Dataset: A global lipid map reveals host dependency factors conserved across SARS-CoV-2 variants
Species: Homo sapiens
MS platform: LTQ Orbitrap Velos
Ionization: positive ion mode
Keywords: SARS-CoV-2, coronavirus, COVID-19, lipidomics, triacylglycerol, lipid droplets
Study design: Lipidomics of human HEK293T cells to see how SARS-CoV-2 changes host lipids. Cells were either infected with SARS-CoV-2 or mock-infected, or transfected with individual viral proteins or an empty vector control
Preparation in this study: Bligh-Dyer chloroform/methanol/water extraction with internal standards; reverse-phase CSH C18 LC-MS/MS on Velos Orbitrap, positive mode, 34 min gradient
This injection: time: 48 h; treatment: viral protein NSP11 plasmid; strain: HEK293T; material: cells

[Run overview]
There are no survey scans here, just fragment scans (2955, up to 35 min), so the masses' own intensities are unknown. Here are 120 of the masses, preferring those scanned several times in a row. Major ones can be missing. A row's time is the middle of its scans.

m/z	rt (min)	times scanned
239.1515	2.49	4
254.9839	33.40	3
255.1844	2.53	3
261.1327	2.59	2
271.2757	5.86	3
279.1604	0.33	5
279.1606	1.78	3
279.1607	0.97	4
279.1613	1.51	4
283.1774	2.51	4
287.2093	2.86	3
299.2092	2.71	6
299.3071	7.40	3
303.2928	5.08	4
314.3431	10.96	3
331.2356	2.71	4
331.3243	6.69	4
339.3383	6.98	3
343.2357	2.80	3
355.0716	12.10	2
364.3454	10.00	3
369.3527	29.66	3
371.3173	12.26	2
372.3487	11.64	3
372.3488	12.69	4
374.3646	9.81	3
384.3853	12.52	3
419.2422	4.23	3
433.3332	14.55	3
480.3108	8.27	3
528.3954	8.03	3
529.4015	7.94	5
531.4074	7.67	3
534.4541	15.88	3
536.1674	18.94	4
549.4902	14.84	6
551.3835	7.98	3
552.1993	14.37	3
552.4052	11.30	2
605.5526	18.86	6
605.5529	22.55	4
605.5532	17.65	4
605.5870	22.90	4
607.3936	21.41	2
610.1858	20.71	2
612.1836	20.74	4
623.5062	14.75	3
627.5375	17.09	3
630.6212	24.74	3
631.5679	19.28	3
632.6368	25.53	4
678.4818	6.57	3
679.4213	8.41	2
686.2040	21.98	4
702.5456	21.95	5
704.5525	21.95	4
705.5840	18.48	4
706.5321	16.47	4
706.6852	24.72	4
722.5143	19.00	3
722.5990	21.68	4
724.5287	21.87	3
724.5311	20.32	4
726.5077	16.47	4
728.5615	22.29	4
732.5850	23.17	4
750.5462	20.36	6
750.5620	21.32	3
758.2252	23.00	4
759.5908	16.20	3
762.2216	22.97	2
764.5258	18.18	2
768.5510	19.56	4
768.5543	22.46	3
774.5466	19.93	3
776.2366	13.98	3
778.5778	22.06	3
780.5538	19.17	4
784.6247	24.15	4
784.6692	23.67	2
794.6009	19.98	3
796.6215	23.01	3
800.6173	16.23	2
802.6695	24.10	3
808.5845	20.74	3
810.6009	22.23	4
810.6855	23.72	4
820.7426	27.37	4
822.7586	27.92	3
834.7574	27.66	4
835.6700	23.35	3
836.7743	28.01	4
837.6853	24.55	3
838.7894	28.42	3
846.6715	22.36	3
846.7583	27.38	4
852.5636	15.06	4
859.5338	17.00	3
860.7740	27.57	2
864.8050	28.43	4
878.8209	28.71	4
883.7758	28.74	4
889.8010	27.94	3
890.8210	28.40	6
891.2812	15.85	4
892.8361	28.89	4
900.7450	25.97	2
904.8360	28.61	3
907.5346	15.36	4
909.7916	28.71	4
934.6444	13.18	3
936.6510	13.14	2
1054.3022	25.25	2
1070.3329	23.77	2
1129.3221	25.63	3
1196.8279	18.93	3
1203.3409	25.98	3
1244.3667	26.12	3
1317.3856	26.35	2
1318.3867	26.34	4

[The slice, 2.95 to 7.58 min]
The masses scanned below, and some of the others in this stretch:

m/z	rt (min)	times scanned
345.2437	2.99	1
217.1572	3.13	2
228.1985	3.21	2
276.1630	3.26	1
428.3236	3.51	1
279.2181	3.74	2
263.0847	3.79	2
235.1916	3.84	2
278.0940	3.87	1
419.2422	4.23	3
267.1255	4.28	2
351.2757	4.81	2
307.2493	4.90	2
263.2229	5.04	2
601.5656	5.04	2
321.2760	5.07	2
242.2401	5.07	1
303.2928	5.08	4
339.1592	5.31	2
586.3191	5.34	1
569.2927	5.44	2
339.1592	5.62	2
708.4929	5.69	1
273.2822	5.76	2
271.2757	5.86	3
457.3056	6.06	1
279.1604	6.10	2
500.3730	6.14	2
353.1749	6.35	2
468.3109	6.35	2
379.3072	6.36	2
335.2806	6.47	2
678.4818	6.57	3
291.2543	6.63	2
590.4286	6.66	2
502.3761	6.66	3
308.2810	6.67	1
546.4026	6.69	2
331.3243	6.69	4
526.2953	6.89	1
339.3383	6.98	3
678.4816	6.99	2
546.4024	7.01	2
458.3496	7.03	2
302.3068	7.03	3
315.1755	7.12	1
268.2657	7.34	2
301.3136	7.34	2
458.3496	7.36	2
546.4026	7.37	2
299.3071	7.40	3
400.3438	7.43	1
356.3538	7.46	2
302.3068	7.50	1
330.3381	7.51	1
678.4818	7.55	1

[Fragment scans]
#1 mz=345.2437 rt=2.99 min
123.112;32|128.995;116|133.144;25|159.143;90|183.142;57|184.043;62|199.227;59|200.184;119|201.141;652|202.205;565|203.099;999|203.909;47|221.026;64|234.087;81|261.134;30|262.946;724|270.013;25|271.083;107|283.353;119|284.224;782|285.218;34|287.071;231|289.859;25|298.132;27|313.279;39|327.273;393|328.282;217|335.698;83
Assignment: Ion formula probably C22H33O3+. Much of the strong signal is not assigned to this ion.

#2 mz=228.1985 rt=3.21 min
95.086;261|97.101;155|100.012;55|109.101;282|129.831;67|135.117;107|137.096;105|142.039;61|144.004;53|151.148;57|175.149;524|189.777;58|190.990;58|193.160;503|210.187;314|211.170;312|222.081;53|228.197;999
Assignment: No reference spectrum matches. No confident formula.

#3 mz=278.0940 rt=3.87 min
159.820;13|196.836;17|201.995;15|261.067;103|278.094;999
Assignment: Ion formula probably C16H12N3O2+.
Annotated peaks:
278.094: C16H12N3O2+ precursor
261.067: C16H9N2O2+ loss of NH3
Structure candidates for C16H11N3O2 [M+H]+, most likely first:
Sclerotigenin, O=c1c2ccccc2nc2n1-c1ccccc1C(O)=NC2 (0.18)
Nc1oc2ccccc2c(=O)c1-c1nc2ccccc2[nH]1 (0.06)
none of these (0.76)

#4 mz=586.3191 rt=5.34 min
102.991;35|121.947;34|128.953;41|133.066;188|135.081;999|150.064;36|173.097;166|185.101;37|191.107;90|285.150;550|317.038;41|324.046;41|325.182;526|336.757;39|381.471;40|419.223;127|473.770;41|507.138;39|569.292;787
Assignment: Ion formula C36H44NO6+; adduct and structure open. Class: Benzene and substituted derivatives.
Annotated peaks:
569.292: C36H41O6+ loss of NH3
419.223: C27H31O4+ loss of C9H13NO2
325.182: C21H25O3+
285.150: C18H21O3+
191.107: C12H15O2+
173.097: C12H13O+
135.081: C9H11O+
133.066: C9H9O+

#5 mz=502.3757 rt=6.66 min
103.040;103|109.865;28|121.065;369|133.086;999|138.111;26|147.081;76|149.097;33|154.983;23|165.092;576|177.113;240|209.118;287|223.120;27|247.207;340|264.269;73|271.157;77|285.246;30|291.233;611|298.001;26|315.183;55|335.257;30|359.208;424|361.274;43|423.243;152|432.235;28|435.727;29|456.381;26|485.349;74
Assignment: Tentatively CCCCCCCCCc1ccc(OCCOCCOCCOCCOCCOCCO)cc1 or a related isomer (C27H48O7, [M+NH4]+). Class: Benzene and substituted derivatives.
Annotated peaks:
485.349: C27H49O7+ loss of NH3
359.208: C18H31O7+ loss of C9H21N
315.183: C16H27O6+ loss of C11H25NO
264.269: C18H34N+
247.207: C17H27O+
209.118: C12H17O3+
165.092: C10H13O2+
147.081: C10H11O+
121.065: C8H9O+
103.040: C4H7O3+
Structure candidates for C27H48O7 [M+NH4]+, most likely first:
CCCCCCCCCc1ccc(OCCOCCOCCOCCOCCOCCO)cc1 (0.37)
CCCCCCC(C)(C)c1ccc(OCCOCCOCCOCCOCCOCCO)cc1 (0.29)
CCC(C)CCC(CC)c1ccc(OCCOCCOCCOCCOCCOCCO)cc1 (0.04)
none of these (0.30)

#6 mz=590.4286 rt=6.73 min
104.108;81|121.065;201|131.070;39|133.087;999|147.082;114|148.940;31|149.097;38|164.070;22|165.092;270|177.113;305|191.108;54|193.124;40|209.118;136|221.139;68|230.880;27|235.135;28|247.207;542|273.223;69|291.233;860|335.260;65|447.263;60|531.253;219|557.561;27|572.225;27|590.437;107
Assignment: Tentatively CCCCCCCCCc1ccc(OCCOCCOCCOCCOCCOCCOCCOCCO)cc1 or a related isomer (C31H56O9, [M+NH4]+). Class: Phenol ethers.
Annotated peaks:
447.263: C22H39O9+ loss of C9H21N
291.233: C19H31O2+
273.223: C19H29O+
247.207: C17H27O+
209.118: C12H17O3+
191.108: C12H15O2+
165.092: C10H13O2+
147.082: C10H11O+
121.065: C8H9O+
Structure candidates for C31H56O9 [M+NH4]+, most likely first:
CCCCCCCCCc1ccc(OCCOCCOCCOCCOCCOCCOCCOCCO)cc1 (0.40)
CCCCCCC(C)(C)c1ccc(OCCOCCOCCOCCOCCOCCOCCOCCO)cc1 (0.08)
CCCCC(CCCC)c1ccc(OCCOCCOCCOCCOCCOCCOCCOCCO)cc1 (0.04)
CCC(C)CCC(CC)c1ccc(OCCOCCOCCOCCOCCOCCOCCOCCO)cc1 (0.04)
none of these (0.44)

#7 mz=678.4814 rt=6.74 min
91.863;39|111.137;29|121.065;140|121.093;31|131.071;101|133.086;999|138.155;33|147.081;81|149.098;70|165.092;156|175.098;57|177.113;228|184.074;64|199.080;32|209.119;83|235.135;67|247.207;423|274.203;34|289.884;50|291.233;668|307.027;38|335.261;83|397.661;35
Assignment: Tentatively CCCCCCCCCc1ccc(OCCOCCOCCOCCOCCOCCOCCOCCOCCOCCO)cc1 or a related isomer (C35H64O11, [M+NH4]+). Class: Phenol ethers.
Annotated peaks:
335.261: C21H35O3+
291.233: C19H31O2+
247.207: C17H27O+
235.135: C14H19O3+
209.119: C12H17O3+
177.113: C8H17O4+
175.098: C8H15O4+
165.092: C10H13O2+
149.098: C10H13O+
147.081: C10H11O+
133.086: C6H13O3+
131.071: C6H11O3+
121.065: C8H9O+
Structure candidates for C35H64O11 [M+NH4]+, most likely first:
CCCCCCCCCc1ccc(OCCOCCOCCOCCOCCOCCOCCOCCOCCOCCO)cc1 (0.34)
CC(C)CC(C)CC(C)c1ccc(OCCOCCOCCOCCOCCOCCOCCOCCOCCOCCO)cc1 (0.06)
CCC(C)CCC(CC)c1ccc(OCCOCCOCCOCCOCCOCCOCCOCCOCCOCCO)cc1 (0.06)
CCCCCCC(C)(C)c1ccc(OCCOCCOCCOCCOCCOCCOCCOCCOCCOCCO)cc1 (0.04)
CC(C)CCCCCCc1ccc(OCCOCCOCCOCCOCCOCCOCCOCCOCCOCCO)cc1 (0.03)
none of these (0.47)

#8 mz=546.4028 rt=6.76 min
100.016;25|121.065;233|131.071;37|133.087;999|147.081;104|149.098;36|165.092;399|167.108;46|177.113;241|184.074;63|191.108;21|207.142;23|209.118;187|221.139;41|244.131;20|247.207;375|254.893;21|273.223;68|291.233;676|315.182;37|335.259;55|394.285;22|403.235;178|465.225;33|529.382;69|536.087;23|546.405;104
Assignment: Tentatively CCCCCCCCCc1ccc(OCCOCCOCCOCCOCCOCCOCCO)cc1 or a related isomer (C29H52O8, [M+NH4]+).
Annotated peaks:
546.405: C29H56NO8+ precursor
403.235: C20H35O8+ loss of C9H21N
291.233: C19H31O2+
273.223: C19H29O+
247.207: C17H27O+
209.118: C12H17O3+
167.108: C10H15O2+
165.092: C10H13O2+
147.081: C10H11O+
121.065: C8H9O+
Structure candidates for C29H52O8 [M+NH4]+, most likely first:
CCCCCCCCCc1ccc(OCCOCCOCCOCCOCCOCCOCCO)cc1 (0.21)
CCCCCCC(C)(C)c1ccc(OCCOCCOCCOCCOCCOCCOCCO)cc1 (0.17)
none of these (0.62)

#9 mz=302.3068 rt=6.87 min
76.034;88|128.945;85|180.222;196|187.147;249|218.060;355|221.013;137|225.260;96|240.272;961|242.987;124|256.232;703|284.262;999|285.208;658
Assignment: Ion formula C18H40NO2+; adduct and structure open. Much of the strong signal is not assigned to this ion.

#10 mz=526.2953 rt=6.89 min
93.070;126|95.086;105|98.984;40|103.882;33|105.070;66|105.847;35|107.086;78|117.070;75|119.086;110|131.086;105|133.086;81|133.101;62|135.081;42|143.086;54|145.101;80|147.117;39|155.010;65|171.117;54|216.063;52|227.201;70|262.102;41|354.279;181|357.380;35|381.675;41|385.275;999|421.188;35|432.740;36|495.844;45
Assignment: lysophosphatidylethanolamine; LPE 22:6; C27H44NO7P; [M+H]+. Double-bond position and branching are not determined.
Annotated peaks:
385.275: C25H37O3+ loss of C2H8NO4P
227.201: C14H27O2+
171.117: C13H15+
155.010: C3H8O5P+
145.101: C11H13+
143.086: C11H11+
135.081: C9H11O+
133.101: C10H13+
131.086: C10H11+
119.086: C9H11+
117.070: C9H9+
107.086: C8H11+
105.070: C8H9+
98.984: H4O4P+
95.086: C7H11+
93.070: C7H9+

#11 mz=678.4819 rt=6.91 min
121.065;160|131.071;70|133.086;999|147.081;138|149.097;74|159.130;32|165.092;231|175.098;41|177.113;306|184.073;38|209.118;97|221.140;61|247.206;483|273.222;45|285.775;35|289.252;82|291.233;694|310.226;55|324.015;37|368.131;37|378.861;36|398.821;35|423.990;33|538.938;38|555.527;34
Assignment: Tentatively CCCCCCCCCc1ccc(OCCOCCOCCOCCOCCOCCOCCOCCOCCOCCO)cc1 or a related isomer (C35H64O11, [M+NH4]+). Class: Phenol ethers.
Annotated peaks:
291.233: C19H31O2+
273.222: C19H29O+
247.206: C17H27O+
221.140: C10H21O5+
209.118: C12H17O3+
177.113: C8H17O4+
165.092: C10H13O2+
149.097: C10H13O+
147.081: C10H11O+
133.086: C6H13O3+
131.071: C6H11O3+
121.065: C8H9O+
Structure candidates for C35H64O11 [M+NH4]+, most likely first:
CCCCCCCCCc1ccc(OCCOCCOCCOCCOCCOCCOCCOCCOCCOCCO)cc1 (0.34)
CC(C)CC(C)CC(C)c1ccc(OCCOCCOCCOCCOCCOCCOCCOCCOCCOCCO)cc1 (0.06)
CCC(C)CCC(CC)c1ccc(OCCOCCOCCOCCOCCOCCOCCOCCOCCOCCO)cc1 (0.06)
CCCCCCC(C)(C)c1ccc(OCCOCCOCCOCCOCCOCCOCCOCCOCCOCCO)cc1 (0.04)
CC(C)CCCCCCc1ccc(OCCOCCOCCOCCOCCOCCOCCOCCOCCOCCO)cc1 (0.03)
none of these (0.47)

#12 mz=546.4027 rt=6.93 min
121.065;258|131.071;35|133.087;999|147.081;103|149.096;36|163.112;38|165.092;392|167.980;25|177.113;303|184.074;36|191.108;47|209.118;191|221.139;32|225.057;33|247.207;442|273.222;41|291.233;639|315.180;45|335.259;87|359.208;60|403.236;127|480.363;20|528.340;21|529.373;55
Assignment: Tentatively CCCCCCCCCc1ccc(OCCOCCOCCOCCOCCOCCOCCO)cc1 or a related isomer (C29H52O8, [M+NH4]+).
Annotated peaks:
403.236: C20H35O8+ loss of C9H21N
359.208: C18H31O7+ loss of C11H25NO
291.233: C19H31O2+
273.222: C19H29O+
247.207: C17H27O+
209.118: C12H17O3+
191.108: C12H15O2+
165.092: C10H13O2+
147.081: C10H11O+
121.065: C8H9O+
Structure candidates for C29H52O8 [M+NH4]+, most likely first:
CCCCCCCCCc1ccc(OCCOCCOCCOCCOCCOCCOCCO)cc1 (0.21)
CCCCCCC(C)(C)c1ccc(OCCOCCOCCOCCOCCOCCOCCO)cc1 (0.17)
none of these (0.62)

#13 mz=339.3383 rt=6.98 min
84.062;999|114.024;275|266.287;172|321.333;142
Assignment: Ion formula probably C21H43N2O+. This scan alone may not settle the call. Much of the strong signal is not assigned to this ion.

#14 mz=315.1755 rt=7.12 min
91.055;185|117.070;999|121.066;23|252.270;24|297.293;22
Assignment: Formula only (level 4): ion C23H23O+; adduct uncertain.
Annotated peaks:
117.070: C9H9+ loss of C14H14O
91.055: C7H7+

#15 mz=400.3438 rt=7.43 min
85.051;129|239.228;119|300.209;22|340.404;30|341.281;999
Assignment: Ion formula probably C23H46NO4+. Much of the strong signal is not assigned to this ion.

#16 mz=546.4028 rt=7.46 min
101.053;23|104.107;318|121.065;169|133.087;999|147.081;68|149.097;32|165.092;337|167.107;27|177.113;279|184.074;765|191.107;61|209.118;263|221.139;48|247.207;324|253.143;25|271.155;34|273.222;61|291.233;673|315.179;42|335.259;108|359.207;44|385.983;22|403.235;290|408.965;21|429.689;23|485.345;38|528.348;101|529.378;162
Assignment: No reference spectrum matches. No confident formula. Neutral losses: NH3 to 529.378. By mass alone: 133.087 C6H13O3+, 121.065 C8H9O+, 104.107 C5H14NO+. Often a marker: 133.087 (polyethylene glycol unit), 104.107 (choline); isomers are possible.

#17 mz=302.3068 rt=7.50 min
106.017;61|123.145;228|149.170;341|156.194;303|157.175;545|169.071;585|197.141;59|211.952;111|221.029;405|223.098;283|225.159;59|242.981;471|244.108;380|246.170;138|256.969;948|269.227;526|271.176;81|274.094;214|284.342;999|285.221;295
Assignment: Ion formula C18H40NO2+; adduct and structure open. Much of the strong signal is not assigned to this ion.

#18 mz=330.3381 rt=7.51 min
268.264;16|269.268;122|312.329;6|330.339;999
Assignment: Ion formula C20H44NO2+; adduct and structure open. This scan alone may not settle the call.

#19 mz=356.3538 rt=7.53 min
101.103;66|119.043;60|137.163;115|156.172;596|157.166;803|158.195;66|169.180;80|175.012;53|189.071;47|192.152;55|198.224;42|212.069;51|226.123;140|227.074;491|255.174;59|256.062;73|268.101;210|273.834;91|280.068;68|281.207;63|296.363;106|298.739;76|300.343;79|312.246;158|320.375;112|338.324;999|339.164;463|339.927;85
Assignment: Ion formula probably C22H46NO2+. Much of the strong signal is not assigned to this ion.

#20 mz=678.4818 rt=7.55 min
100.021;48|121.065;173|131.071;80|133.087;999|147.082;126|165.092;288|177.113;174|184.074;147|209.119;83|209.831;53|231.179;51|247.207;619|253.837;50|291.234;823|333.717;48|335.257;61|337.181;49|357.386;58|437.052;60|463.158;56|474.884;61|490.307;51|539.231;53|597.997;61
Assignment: Tentatively CCCCCCCCCc1ccc(OCCOCCOCCOCCOCCOCCOCCOCCOCCOCCO)cc1 or a related isomer (C35H64O11, [M+NH4]+). Class: Phenol ethers.
Annotated peaks:
337.181: C22H25O3+
291.234: C19H31O2+
247.207: C17H27O+
177.113: C8H17O4+
165.092: C10H13O2+
147.082: C10H11O+
133.087: C6H13O3+
131.071: C6H11O3+
121.065: C8H9O+
Structure candidates for C35H64O11 [M+NH4]+, most likely first:
CCCCCCCCCc1ccc(OCCOCCOCCOCCOCCOCCOCCOCCOCCOCCO)cc1 (0.34)
CC(C)CC(C)CC(C)c1ccc(OCCOCCOCCOCCOCCOCCOCCOCCOCCOCCO)cc1 (0.06)
CCC(C)CCC(CC)c1ccc(OCCOCCOCCOCCOCCOCCOCCOCCOCCOCCO)cc1 (0.06)
CCCCCCC(C)(C)c1ccc(OCCOCCOCCOCCOCCOCCOCCOCCOCCOCCO)cc1 (0.04)
CC(C)CCCCCCc1ccc(OCCOCCOCCOCCOCCOCCOCCOCCOCCOCCO)cc1 (0.03)
none of these (0.47)

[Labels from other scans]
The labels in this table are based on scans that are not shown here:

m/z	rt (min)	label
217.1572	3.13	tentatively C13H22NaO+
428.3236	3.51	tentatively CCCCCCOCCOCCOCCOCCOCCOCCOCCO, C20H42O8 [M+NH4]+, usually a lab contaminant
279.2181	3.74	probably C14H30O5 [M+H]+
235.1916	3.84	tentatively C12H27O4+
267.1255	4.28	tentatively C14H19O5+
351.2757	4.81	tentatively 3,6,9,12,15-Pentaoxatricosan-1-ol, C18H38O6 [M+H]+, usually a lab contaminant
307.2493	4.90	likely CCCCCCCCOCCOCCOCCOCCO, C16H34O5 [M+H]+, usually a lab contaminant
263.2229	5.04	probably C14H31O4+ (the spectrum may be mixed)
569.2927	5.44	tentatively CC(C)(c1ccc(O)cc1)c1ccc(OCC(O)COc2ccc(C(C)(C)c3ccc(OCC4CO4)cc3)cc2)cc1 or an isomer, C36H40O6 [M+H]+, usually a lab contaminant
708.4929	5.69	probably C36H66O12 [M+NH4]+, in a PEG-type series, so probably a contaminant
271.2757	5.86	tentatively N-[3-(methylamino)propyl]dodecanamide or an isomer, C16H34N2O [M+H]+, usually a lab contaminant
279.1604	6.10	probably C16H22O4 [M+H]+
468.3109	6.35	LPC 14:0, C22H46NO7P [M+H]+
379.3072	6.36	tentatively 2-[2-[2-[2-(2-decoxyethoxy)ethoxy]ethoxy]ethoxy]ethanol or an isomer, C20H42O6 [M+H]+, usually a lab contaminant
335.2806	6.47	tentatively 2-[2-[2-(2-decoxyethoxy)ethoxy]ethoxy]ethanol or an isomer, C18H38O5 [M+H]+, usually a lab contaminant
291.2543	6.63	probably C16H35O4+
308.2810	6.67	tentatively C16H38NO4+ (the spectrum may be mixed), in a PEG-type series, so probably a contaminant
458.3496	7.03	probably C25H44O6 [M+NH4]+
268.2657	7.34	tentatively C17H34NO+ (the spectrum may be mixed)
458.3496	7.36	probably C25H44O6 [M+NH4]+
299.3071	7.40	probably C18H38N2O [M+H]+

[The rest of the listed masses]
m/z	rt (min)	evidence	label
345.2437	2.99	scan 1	tentatively C22H33O3+ (the spectrum may be mixed)
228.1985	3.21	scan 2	unknown
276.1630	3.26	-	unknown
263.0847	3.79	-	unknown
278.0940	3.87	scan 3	tentatively C16H12N3O2+
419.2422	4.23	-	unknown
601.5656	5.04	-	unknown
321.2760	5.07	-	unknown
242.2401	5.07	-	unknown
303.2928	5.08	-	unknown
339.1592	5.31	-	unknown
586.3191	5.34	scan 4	C36H44NO6+
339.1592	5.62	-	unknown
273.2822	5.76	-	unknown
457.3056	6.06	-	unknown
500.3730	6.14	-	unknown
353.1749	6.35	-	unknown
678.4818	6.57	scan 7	tentatively CCCCCCCCCc1ccc(OCCOCCOCCOCCOCCOCCOCCOCCOCCOCCO)cc1 or an isomer, C35H64O11 [M+NH4]+, usually a lab contaminant
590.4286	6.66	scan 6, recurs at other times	tentatively CCCCCCCCCc1ccc(OCCOCCOCCOCCOCCOCCOCCOCCO)cc1 or an isomer, C31H56O9 [M+NH4]+, usually a lab contaminant (perhaps background, or a peak's tail)
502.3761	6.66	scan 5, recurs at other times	tentatively CCCCCCCCCc1ccc(OCCOCCOCCOCCOCCOCCO)cc1 or an isomer, C27H48O7 [M+NH4]+, usually a lab contaminant (perhaps background, or a peak's tail)
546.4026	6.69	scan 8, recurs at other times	tentatively CCCCCCCCCc1ccc(OCCOCCOCCOCCOCCOCCOCCO)cc1 or an isomer, C29H52O8 [M+NH4]+, usually a lab contaminant (perhaps background, or a peak's tail)
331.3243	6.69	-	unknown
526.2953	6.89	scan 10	LPE 22:6, C27H44NO7P [M+H]+
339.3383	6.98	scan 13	tentatively C21H43N2O+ (the spectrum may be mixed)
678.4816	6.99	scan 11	tentatively CCCCCCCCCc1ccc(OCCOCCOCCOCCOCCOCCOCCOCCOCCOCCO)cc1 or an isomer, C35H64O11 [M+NH4]+, usually a lab contaminant
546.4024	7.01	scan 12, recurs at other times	tentatively CCCCCCCCCc1ccc(OCCOCCOCCOCCOCCOCCOCCO)cc1 or an isomer, C29H52O8 [M+NH4]+, usually a lab contaminant (perhaps background, or a peak's tail)
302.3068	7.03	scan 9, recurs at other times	probably C18H40NO2+ (the spectrum may be mixed) (perhaps background, or a peak's tail)
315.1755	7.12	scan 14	C23H23O+
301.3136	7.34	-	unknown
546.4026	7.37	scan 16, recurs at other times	unknown (perhaps background, or a peak's tail)
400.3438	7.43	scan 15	tentatively C23H46NO4+ (the spectrum may be mixed)
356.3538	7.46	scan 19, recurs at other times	tentatively C22H46NO2+ (the spectrum may be mixed) (perhaps background, or a peak's tail)
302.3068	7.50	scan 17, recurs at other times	probably C18H40NO2+ (the spectrum may be mixed) (perhaps background, or a peak's tail)
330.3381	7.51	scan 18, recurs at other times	probably C20H44NO2+ (perhaps background, or a peak's tail)
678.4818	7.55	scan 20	tentatively CCCCCCCCCc1ccc(OCCOCCOCCOCCOCCOCCOCCOCCOCCOCCO)cc1 or an isomer, C35H64O11 [M+NH4]+, usually a lab contaminant